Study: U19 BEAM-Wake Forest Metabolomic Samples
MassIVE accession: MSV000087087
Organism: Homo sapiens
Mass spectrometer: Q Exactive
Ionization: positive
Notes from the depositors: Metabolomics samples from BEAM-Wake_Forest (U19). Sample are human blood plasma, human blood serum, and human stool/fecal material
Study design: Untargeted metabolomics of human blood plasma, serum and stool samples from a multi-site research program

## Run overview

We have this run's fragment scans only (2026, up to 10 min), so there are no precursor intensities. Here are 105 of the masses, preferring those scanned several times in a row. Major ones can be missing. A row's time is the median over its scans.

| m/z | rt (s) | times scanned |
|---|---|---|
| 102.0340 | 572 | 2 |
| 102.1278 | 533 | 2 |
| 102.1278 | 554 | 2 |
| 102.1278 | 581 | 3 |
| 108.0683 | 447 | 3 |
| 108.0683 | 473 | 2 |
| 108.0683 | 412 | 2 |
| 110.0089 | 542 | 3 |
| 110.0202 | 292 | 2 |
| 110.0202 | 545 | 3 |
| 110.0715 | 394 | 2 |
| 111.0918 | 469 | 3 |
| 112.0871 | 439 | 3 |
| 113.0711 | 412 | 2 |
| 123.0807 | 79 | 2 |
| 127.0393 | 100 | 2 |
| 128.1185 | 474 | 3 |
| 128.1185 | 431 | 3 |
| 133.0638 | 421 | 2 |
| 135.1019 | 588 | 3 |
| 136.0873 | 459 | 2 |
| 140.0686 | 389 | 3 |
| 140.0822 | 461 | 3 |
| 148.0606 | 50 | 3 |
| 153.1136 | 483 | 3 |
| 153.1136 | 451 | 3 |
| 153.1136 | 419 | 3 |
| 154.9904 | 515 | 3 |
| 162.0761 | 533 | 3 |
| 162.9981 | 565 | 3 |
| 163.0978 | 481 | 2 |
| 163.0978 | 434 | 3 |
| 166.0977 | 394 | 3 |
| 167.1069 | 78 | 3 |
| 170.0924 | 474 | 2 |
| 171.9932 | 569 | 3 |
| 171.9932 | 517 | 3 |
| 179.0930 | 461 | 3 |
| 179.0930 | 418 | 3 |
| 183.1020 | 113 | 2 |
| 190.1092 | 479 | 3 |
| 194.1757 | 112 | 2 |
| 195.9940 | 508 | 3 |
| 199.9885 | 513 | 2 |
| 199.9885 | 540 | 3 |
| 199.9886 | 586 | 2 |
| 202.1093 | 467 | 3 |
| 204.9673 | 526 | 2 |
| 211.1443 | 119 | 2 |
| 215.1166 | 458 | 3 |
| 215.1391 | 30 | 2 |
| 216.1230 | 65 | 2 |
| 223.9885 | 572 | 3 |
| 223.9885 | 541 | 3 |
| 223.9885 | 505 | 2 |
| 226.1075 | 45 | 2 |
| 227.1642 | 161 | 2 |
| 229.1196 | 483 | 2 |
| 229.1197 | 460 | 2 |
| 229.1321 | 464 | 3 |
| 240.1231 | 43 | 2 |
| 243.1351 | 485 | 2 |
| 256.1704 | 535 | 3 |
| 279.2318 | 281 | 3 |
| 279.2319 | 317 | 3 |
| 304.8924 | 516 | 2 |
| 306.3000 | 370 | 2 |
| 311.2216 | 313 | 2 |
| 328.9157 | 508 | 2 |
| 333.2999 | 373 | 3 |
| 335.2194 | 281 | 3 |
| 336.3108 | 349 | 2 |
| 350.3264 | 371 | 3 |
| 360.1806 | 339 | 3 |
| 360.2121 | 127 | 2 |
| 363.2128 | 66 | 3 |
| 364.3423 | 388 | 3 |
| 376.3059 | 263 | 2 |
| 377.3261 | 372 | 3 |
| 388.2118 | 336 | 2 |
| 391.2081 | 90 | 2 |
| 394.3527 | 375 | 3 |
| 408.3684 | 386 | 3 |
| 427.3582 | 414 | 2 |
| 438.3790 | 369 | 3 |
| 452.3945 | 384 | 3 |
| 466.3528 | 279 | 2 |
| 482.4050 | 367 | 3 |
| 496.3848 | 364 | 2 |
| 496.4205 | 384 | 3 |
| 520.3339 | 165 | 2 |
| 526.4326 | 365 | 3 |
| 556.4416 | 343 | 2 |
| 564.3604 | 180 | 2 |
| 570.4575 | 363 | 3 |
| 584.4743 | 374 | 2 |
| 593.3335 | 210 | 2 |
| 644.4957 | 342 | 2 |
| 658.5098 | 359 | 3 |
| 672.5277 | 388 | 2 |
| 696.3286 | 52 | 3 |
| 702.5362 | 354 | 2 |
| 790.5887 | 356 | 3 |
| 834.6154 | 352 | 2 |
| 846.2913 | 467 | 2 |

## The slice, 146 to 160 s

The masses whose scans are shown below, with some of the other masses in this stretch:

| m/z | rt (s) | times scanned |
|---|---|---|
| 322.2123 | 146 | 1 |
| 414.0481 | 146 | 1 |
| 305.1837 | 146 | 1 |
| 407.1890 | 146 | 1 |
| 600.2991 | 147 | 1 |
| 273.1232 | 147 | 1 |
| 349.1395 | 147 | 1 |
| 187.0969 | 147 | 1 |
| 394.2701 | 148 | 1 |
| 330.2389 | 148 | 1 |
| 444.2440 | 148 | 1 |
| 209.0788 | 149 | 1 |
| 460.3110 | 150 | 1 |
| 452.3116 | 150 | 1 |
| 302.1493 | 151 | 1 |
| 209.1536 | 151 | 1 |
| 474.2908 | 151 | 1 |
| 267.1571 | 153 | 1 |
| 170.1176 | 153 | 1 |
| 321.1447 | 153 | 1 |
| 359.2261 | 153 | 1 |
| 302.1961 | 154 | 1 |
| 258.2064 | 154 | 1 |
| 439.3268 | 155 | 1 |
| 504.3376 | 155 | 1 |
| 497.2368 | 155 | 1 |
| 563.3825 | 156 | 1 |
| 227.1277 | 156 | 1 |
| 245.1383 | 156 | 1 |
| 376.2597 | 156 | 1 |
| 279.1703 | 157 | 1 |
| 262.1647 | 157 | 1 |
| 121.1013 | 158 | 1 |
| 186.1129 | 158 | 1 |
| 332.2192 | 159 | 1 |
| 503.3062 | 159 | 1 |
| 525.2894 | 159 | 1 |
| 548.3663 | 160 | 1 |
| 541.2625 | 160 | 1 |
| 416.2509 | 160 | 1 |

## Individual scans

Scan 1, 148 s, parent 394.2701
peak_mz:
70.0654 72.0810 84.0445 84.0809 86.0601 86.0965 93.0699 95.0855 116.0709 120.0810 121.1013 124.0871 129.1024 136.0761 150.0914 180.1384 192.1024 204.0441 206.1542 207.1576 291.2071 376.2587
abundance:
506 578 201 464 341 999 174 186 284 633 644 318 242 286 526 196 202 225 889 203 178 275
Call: Tentative composition C21H36N3O4+.
Peak formulas, by exact mass: 291.2071: C17H27N2O2+; 206.1542: C13H20NO+; 192.1024: C11H14NO2+; 180.1384: C11H18NO+; 150.0914: C9H12NO+; 136.0761: C8H10NO+; 129.1024: C6H13N2O+; 124.0871: C6H10N3+; 121.1013: C9H13+; 120.0810: C8H10N+; 116.0709: C5H10NO2+; 95.0855: C7H11+; 93.0699: C7H9+; 86.0965: C5H12N+; 86.0601: C4H8NO+; 84.0809: C5H10N+; 84.0445: C4H6NO+; 72.0810: C4H10N+; 70.0654: C4H8N+

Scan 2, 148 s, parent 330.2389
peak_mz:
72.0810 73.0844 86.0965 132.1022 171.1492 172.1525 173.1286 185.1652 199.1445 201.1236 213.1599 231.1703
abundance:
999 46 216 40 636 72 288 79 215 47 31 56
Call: Ion C16H32N3O4+, likely [M+H]+ of C16H31N3O4; structure open.
Ranked candidates for C16H31N3O4 [M+H]+: 0.29 Val-Val-Leu, CC(C)CC(NC(=O)C(NC(=O)C(N)C(C)C)C(C)C)C(=O)O; 0.18 Val-Val-Ile, CCC(C)C(NC(=O)C(NC(=O)C(N)C(C)C)C(C)C)C(=O)O; 0.53 none of these
Peak formulas, by exact mass: 231.1703: C11H23N2O3+ loss of C5H9NO; 201.1236: C9H17N2O3+; 199.1445: C10H19N2O2+; 185.1652: C10H21N2O+; 173.1286: C8H17N2O2+; 171.1492: C9H19N2O+; 86.0965: C5H12N+; 72.0810: C4H10N+

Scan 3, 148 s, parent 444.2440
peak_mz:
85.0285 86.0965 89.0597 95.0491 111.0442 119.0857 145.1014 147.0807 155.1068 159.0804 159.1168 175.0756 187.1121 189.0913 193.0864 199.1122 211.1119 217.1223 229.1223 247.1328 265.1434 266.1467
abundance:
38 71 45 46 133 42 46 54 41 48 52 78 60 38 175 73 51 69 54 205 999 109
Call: Ion C18H38NO11+, likely [M+NH4]+ of C18H34O11; structure open. This scan alone may not settle the call.
Ranked candidates for C18H34O11 [M+NH4]+: 0.10 CCOC(=O)COCCOCCOCCOCCOCCOCCOCC(=O)O (in silico); 0.04 COC(=O)COCCOCCOCCOCCOCCOCCOCC(=O)OC; 0.04 COC(=O)CCOCCOCCOCCOCCOCCOCCOCC(=O)O; 0.82 none of these
Peak formulas, by exact mass: 265.1434: C15H21O4+; 229.1223: C15H17O2+; 217.1223: C14H17O2+; 211.1119: C15H15O+; 199.1122: C14H15O+; 193.0864: C11H13O3+; 187.1121: C13H15O+; 175.0756: C11H11O2+; 159.1168: C12H15+; 159.0804: C11H11O+; 155.1068: C9H15O2+; 147.0807: C10H11O+; 145.1014: C11H13+; 119.0857: C9H11+; 111.0442: C6H7O2+; 95.0491: C6H7O+; 89.0597: C4H9O2+

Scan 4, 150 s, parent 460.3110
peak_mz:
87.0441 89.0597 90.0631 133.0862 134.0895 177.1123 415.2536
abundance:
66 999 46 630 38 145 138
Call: [M+NH4]+ of C20H42O10; best candidate, uncertain: PEG-10EO, CCOCCOCCOCCOCCOCCOCCOCCOCCOCCO. Likely class: Organooxygen compounds.
Ranked candidates for C20H42O10 [M+NH4]+: 0.55 PEG-10EO, CCOCCOCCOCCOCCOCCOCCOCCOCCOCCO; 0.45 none of these
Peak formulas, by exact mass: 415.2536: C18H39O10+ loss of C2H7N; 177.1123: C8H17O4+; 133.0862: C6H13O3+; 89.0597: C4H9O2+; 87.0441: C4H7O2+

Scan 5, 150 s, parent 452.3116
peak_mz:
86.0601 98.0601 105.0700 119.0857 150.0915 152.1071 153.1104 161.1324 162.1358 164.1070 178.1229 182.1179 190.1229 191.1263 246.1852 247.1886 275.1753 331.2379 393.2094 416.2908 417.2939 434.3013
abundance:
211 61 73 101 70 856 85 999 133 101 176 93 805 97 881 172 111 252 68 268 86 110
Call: Tentative composition C24H42N3O5+.
Peak formulas, by exact mass: 434.3013: C24H40N3O4+ loss of H2O; 416.2908: C24H38N3O3+ loss of 2 H2O; 331.2379: C20H31N2O2+; 275.1753: C16H23N2O2+; 246.1852: C16H24NO+; 190.1229: C12H16NO+; 182.1179: C10H16NO2+; 178.1229: C11H16NO+; 164.1070: C10H14NO+; 161.1324: C12H17+; 152.1071: C9H14NO+; 150.0915: C9H12NO+; 119.0857: C9H11+; 105.0700: C8H9+; 98.0601: C5H8NO+; 86.0601: C4H8NO+

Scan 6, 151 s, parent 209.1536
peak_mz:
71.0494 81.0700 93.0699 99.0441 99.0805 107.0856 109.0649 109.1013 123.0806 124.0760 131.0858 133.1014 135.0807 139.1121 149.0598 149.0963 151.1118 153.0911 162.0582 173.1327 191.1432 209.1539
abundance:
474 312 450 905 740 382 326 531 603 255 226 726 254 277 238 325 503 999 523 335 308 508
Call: Ion formula C13H21O2+; adduct and structure open.
Peak formulas, by exact mass: 209.1539: C13H21O2+ (precursor); 191.1432: C13H19O+ loss of H2O; 173.1327: C13H17+ loss of 2 H2O; 153.0911: C9H13O2+ loss of C4H8; 151.1118: C10H15O+ loss of C3H6O; 149.0963: C10H13O+ loss of C3H8O; 139.1121: C9H15O+ loss of C4H6O; 135.0807: C9H11O+ loss of C4H10O; 133.1014: C10H13+ loss of C3H8O2; 131.0858: C10H11+; 123.0806: C8H11O+ loss of C5H10O; 109.1013: C8H13+; 109.0649: C7H9O+; 107.0856: C8H11+; 99.0805: C6H11O+; 99.0441: C5H7O2+; 93.0699: C7H9+; 81.0700: C6H9+; 71.0494: C4H7O+

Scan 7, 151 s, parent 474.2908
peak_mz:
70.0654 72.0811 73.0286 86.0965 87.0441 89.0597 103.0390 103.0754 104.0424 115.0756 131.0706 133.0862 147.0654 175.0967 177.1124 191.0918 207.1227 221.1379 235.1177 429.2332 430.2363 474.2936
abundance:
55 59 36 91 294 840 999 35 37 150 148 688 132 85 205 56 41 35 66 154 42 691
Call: Ion C20H44NO11+, likely [M+NH4]+ of C20H40O11; structure open.
Ranked candidates for C20H40O11 [M+NH4]+: 0.19 CCOC(=O)COCCOCCOCCOCCOCCOCCOCCOCCO (in silico); 0.81 none of these
Peak formulas, by exact mass: 474.2936: C20H44NO11+ (precursor); 429.2332: C18H37O11+ loss of C2H7N; 235.1177: C10H19O6+; 207.1227: C9H19O5+; 191.0918: C8H15O5+; 177.1124: C8H17O4+; 175.0967: C8H15O4+; 147.0654: C6H11O4+; 133.0862: C6H13O3+; 131.0706: C6H11O3+; 115.0756: C6H11O2+; 103.0390: C4H7O3+; 89.0597: C4H9O2+; 87.0441: C4H7O2+

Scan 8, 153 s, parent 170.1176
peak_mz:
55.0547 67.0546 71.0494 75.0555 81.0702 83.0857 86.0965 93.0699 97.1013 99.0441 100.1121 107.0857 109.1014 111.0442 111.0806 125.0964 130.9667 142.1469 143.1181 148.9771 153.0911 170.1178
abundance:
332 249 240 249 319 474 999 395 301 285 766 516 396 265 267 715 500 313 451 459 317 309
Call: Ion formula C9H16NO2+; adduct and structure open.
Peak formulas, by exact mass: 170.1178: C9H16NO2+ (precursor); 153.0911: C9H13O2+ loss of NH3; 125.0964: C8H13O+ loss of CH3NO; 111.0806: C7H11O+ loss of C2H5NO; 111.0442: C6H7O2+ loss of C3H9N; 109.1014: C8H13+ loss of CH3NO2; 107.0857: C8H11+ loss of CH5NO2; 100.1121: C6H14N+ loss of C3H2O2; 99.0441: C5H7O2+ loss of C4H9N; 97.1013: C7H13+ loss of C2H3NO2; 93.0699: C7H9+ loss of C2H7NO2; 86.0965: C5H12N+ loss of C4H4O2; 83.0857: C6H11+ loss of C3H5NO2; 81.0702: C6H9+ loss of C3H7NO2; 71.0494: C4H7O+ loss of C5H9NO; 67.0546: C5H7+; 55.0547: C4H7+

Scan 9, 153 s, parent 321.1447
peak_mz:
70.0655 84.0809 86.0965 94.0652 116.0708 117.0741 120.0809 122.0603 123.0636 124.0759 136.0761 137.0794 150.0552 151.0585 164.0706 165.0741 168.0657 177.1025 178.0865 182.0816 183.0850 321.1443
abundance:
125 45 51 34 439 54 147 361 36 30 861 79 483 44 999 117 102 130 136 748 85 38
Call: Tentative composition C16H21N2O5+. This ion alone may not settle the call.
Peak formulas, by exact mass: 321.1443: C16H21N2O5+ (precursor); 182.0816: C9H12NO3+; 178.0865: C10H12NO2+; 177.1025: C10H13N2O+; 168.0657: C8H10NO3+; 164.0706: C9H10NO2+; 150.0552: C8H8NO2+; 136.0761: C8H10NO+; 122.0603: C7H8NO+; 120.0809: C8H10N+; 116.0708: C5H10NO2+; 86.0965: C5H12N+; 84.0809: C5H10N+; 70.0655: C4H8N+

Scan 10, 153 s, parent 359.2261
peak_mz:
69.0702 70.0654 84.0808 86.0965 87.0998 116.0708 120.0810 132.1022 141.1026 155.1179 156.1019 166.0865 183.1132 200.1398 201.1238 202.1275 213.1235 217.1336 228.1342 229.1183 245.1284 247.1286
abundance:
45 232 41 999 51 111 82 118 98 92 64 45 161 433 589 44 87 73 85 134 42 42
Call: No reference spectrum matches. No formula scored well. By mass alone: 156.1019 C8H14NO2+, 155.1179 C8H15N2O+, 141.1026 C7H13N2O+, 132.1022 C6H14NO2+, 120.0810 C8H10N+, 116.0708 C5H10NO2+, 86.0965 C5H12N+, 70.0654 C4H8N+.

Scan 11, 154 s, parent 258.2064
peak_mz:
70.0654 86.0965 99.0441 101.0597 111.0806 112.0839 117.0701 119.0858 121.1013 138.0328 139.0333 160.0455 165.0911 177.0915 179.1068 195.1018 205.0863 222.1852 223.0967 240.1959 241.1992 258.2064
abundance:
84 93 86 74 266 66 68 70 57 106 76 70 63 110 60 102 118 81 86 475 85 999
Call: Tentative composition C14H28NO3+.
Peak formulas, by exact mass: 258.2064: C14H28NO3+ (precursor); 240.1959: C14H26NO2+ loss of H2O; 222.1852: C14H24NO+ loss of 2 H2O; 121.1013: C9H13+; 119.0858: C9H11+; 117.0701: C9H9+; 111.0806: C7H11O+; 101.0597: C5H9O2+; 99.0441: C5H7O2+; 86.0965: C5H12N+; 70.0654: C4H8N+

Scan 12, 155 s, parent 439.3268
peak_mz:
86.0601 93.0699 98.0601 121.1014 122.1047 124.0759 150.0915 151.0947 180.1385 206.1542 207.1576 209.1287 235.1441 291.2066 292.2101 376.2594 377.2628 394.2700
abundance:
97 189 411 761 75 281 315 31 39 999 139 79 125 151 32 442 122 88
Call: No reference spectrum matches. No formula scored well. By mass alone: 150.0915 C9H12NO+, 124.0759 C7H10NO+, 121.1014 C9H13+, 98.0601 C5H8NO+, 93.0699 C7H9+, 86.0601 C4H8NO+.

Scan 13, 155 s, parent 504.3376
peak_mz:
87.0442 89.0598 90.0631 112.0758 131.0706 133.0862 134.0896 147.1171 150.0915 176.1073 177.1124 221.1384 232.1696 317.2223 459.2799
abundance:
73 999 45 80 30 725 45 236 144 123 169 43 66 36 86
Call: Tentatively OCCOCCOCCOCCOCCCCOCCOCCOCCOCCOCCO or a related isomer (C22H46O11, [M+NH4]+).
Peak formulas, by exact mass: 459.2799: C20H43O11+ loss of C2H7N; 232.1696: C15H22NO+; 221.1384: C10H21O5+; 177.1124: C8H17O4+; 176.1073: C11H14NO+; 150.0915: C9H12NO+; 147.1171: C11H15+; 133.0862: C6H13O3+; 89.0598: C4H9O2+; 87.0442: C4H7O2+

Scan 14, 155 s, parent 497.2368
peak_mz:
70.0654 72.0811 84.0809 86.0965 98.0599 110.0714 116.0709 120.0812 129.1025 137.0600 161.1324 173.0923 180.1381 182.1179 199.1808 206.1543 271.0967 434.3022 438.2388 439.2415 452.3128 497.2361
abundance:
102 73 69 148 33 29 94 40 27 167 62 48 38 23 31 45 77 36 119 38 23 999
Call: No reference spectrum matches. No formula scored well. By mass alone: 173.0923 C7H13N2O3+, 161.1324 C12H17+, 137.0600 C8H9O2+, 129.1025 C6H13N2O+, 120.0812 C8H10N+, 116.0709 C5H10NO2+, 110.0714 C5H8N3+, 98.0599 C5H8NO+, 86.0965 C5H12N+, 84.0809 C5H10N+, 72.0811 C4H10N+, 70.0654 C4H8N+.

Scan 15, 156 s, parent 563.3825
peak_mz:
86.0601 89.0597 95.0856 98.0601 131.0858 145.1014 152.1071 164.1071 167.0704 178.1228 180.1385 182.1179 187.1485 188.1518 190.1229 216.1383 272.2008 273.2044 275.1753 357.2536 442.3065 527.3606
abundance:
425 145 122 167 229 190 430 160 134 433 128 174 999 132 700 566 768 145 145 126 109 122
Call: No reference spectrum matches. Candidate ion formulas, none certain: C28H56N2O7P+ 0.82; C33H52N2NaO4+ 0.17. If right, neutral C28H55N2O7P, [M+H]+. If C28H56N2O7P+: fragments: 527.3606 C28H52N2O5P+, 275.1753 C16H23N2O2+, 272.2008 C18H26NO+, 216.1383 C14H18NO+, 190.1229 C12H16NO+, 187.1485 C14H19+, 182.1179 C10H16NO2+, 180.1385 C11H18NO+, 178.1228 C11H16NO+, 167.0704 C9H11O3+, 164.1071 C10H14NO+, 152.1071 C9H14NO+, 145.1014 C11H13+, 131.0858 C10H11+, 98.0601 C5H8NO+, 95.0856 C7H11+, 86.0601 C4H8NO+.

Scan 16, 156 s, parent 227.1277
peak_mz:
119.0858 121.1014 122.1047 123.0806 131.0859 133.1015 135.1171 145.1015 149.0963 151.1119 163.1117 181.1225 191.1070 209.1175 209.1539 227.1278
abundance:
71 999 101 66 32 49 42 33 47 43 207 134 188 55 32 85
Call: Ion formula C12H19O4+; adduct and structure open.
Peak formulas, by exact mass: 227.1278: C12H19O4+ (precursor); 209.1175: C12H17O3+ loss of H2O; 191.1070: C12H15O2+ loss of 2 H2O; 181.1225: C11H17O2+ loss of CH2O2; 163.1117: C11H15O+ loss of CH2O2 + H2O; 151.1119: C10H15O+ loss of C2H4O3; 149.0963: C10H13O+ loss of C2H6O3; 135.1171: C10H15+ loss of C2H4O4; 133.1015: C10H13+ loss of C2H6O4; 123.0806: C8H11O+; 121.1014: C9H13+; 119.0858: C9H11+

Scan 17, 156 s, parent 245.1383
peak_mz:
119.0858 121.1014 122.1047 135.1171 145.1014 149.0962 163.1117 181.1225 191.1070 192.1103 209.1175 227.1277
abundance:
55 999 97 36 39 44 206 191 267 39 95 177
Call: Ion C12H21O5+, likely [M+H]+ of C12H20O5; structure open.
Peak formulas, by exact mass: 227.1277: C12H19O4+ loss of H2O; 209.1175: C12H17O3+ loss of 2 H2O; 191.1070: C12H15O2+ loss of 3 H2O; 181.1225: C11H17O2+ loss of CH2O2 + H2O; 163.1117: C11H15O+; 149.0962: C10H13O+; 121.1014: C9H13+; 119.0858: C9H11+

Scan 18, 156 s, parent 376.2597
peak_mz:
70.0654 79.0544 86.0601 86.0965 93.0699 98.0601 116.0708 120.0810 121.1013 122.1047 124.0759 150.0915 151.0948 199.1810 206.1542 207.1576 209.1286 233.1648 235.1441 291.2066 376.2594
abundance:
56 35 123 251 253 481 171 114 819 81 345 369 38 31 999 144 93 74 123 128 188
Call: Tentative composition C21H34N3O3+. This ion alone may not settle the call.
Peak formulas, by exact mass: 376.2594: C21H34N3O3+ (precursor); 291.2066: C17H27N2O2+ loss of C4H7NO; 235.1441: C13H19N2O2+; 233.1648: C14H21N2O+; 209.1286: C11H17N2O2+; 206.1542: C13H20NO+; 150.0915: C9H12NO+; 124.0759: C7H10NO+; 121.1013: C9H13+; 120.0810: C8H10N+; 116.0708: C5H10NO2+; 98.0601: C5H8NO+; 93.0699: C7H9+; 86.0965: C5H12N+; 86.0601: C4H8NO+; 70.0654: C4H8N+

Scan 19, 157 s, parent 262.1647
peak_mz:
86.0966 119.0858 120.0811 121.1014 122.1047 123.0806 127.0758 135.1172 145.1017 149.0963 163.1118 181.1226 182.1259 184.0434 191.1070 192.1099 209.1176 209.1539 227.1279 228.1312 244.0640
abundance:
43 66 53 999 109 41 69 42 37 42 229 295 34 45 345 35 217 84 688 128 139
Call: Comes out with scan 17, and the two masses fit one molecule, C12H20O5, as [M+H]+ there and [M+NH4]+ here. So this ion is probably C12H24NO5+.
Peak formulas, by exact mass: 227.1279: C12H19O4+ loss of H2O + NH3; 209.1176: C12H17O3+ loss of 2 H2O + NH3; 191.1070: C12H15O2+; 181.1226: C11H17O2+; 163.1118: C11H15O+; 149.0963: C10H13O+; 135.1172: C10H15+; 127.0758: C7H11O2+; 123.0806: C8H11O+; 121.1014: C9H13+; 119.0858: C9H11+

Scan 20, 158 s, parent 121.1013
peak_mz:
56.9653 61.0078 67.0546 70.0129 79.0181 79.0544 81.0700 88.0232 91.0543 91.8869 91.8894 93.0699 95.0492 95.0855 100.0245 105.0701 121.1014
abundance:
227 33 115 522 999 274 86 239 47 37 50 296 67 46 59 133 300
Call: Ion formula C9H13+; adduct and structure open. This scan alone may not settle the call. Some main peaks are unassigned, so the spectrum may be mixed.

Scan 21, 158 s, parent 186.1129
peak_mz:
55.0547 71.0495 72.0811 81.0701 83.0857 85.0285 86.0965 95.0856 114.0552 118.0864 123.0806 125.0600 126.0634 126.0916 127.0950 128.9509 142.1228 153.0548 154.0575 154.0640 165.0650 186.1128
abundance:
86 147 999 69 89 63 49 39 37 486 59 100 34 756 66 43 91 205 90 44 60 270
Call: Ion C9H16NO3+, likely [M+H]+ of C9H15NO3; structure open.
Peak formulas, by exact mass: 186.1128: C9H16NO3+ (precursor); 142.1228: C8H16NO+ loss of CO2; 126.0916: C7H12NO+ loss of C2H4O2; 125.0600: C7H9O2+ loss of C2H7NO; 123.0806: C8H11O+ loss of CH5NO2; 118.0864: C5H12NO2+ loss of C4H4O; 86.0965: C5H12N+; 85.0285: C4H5O2+; 83.0857: C6H11+; 81.0701: C6H9+; 72.0811: C4H10N+; 71.0495: C4H7O+; 55.0547: C4H7+

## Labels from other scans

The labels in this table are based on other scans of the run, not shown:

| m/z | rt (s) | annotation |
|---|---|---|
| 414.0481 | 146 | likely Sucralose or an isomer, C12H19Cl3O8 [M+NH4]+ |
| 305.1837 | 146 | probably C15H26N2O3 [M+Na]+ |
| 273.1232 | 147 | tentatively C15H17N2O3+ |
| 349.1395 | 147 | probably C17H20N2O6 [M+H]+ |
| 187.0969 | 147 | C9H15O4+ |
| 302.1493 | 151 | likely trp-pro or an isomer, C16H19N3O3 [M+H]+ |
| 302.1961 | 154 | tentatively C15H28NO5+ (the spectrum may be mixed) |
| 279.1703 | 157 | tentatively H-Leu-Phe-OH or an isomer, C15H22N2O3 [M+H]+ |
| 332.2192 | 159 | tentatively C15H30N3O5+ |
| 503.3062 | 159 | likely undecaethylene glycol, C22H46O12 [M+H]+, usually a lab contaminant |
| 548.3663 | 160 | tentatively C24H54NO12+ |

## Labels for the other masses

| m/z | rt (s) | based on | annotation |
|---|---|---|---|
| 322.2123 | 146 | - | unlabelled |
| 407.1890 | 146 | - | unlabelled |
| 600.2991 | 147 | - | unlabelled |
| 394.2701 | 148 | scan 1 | tentatively C21H36N3O4+ |
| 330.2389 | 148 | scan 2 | probably C16H31N3O4 [M+H]+ |
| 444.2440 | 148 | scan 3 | probably C18H34O11 [M+NH4]+ |
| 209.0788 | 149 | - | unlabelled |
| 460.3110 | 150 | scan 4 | tentatively PEG-10EO, C20H42O10 [M+NH4]+, usually a lab contaminant |
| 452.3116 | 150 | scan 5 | tentatively C24H42N3O5+ |
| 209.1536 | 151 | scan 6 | C13H21O2+ |
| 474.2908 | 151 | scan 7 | probably C20H40O11 [M+NH4]+ |
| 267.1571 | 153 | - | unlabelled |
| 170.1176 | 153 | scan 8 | C9H16NO2+ |
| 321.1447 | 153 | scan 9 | tentatively C16H21N2O5+ |
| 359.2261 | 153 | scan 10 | unlabelled |
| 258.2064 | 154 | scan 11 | tentatively C14H28NO3+ |
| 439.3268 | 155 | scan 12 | unlabelled |
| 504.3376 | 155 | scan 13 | tentatively OCCOCCOCCOCCOCCCCOCCOCCOCCOCCOCCO or an isomer, C22H46O11 [M+NH4]+, usually a lab contaminant |
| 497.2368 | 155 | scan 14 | unlabelled |
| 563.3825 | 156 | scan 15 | unlabelled |
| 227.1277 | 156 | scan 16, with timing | probably [M+H-H2O]+ of the molecule that gives 245.1383 (C12H20O5) |
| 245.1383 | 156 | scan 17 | probably C12H20O5 [M+H]+ |
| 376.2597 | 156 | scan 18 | tentatively C21H34N3O3+ |
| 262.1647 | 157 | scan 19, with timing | probably [M+NH4]+ of the molecule that gives 245.1383 (C12H20O5) |
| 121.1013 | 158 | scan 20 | probably C9H13+ (the spectrum may be mixed) |
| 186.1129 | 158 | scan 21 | probably C9H15NO3 [M+H]+ |
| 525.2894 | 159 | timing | probably [M+Na]+ of the molecule that gives 503.3062 (likely undecaethylene glycol), usually a lab contaminant |
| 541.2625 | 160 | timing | probably [M+K]+ of the molecule that gives 503.3062 (likely undecaethylene glycol), usually a lab contaminant |
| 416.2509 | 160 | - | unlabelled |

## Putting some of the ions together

- At 156 s, 3 masses probably come from one molecule, C12H20O5: 245.1383 [M+H]+, 262.1647 [M+NH4]+ and 227.1277 [M+H-H2O]+.
- At 159 s, 3 masses probably come from one molecule, likely undecaethylene glycol (C22H46O12), usually a lab contaminant: 503.3062 [M+H]+, 525.2894 [M+Na]+ and 541.2625 [M+K]+.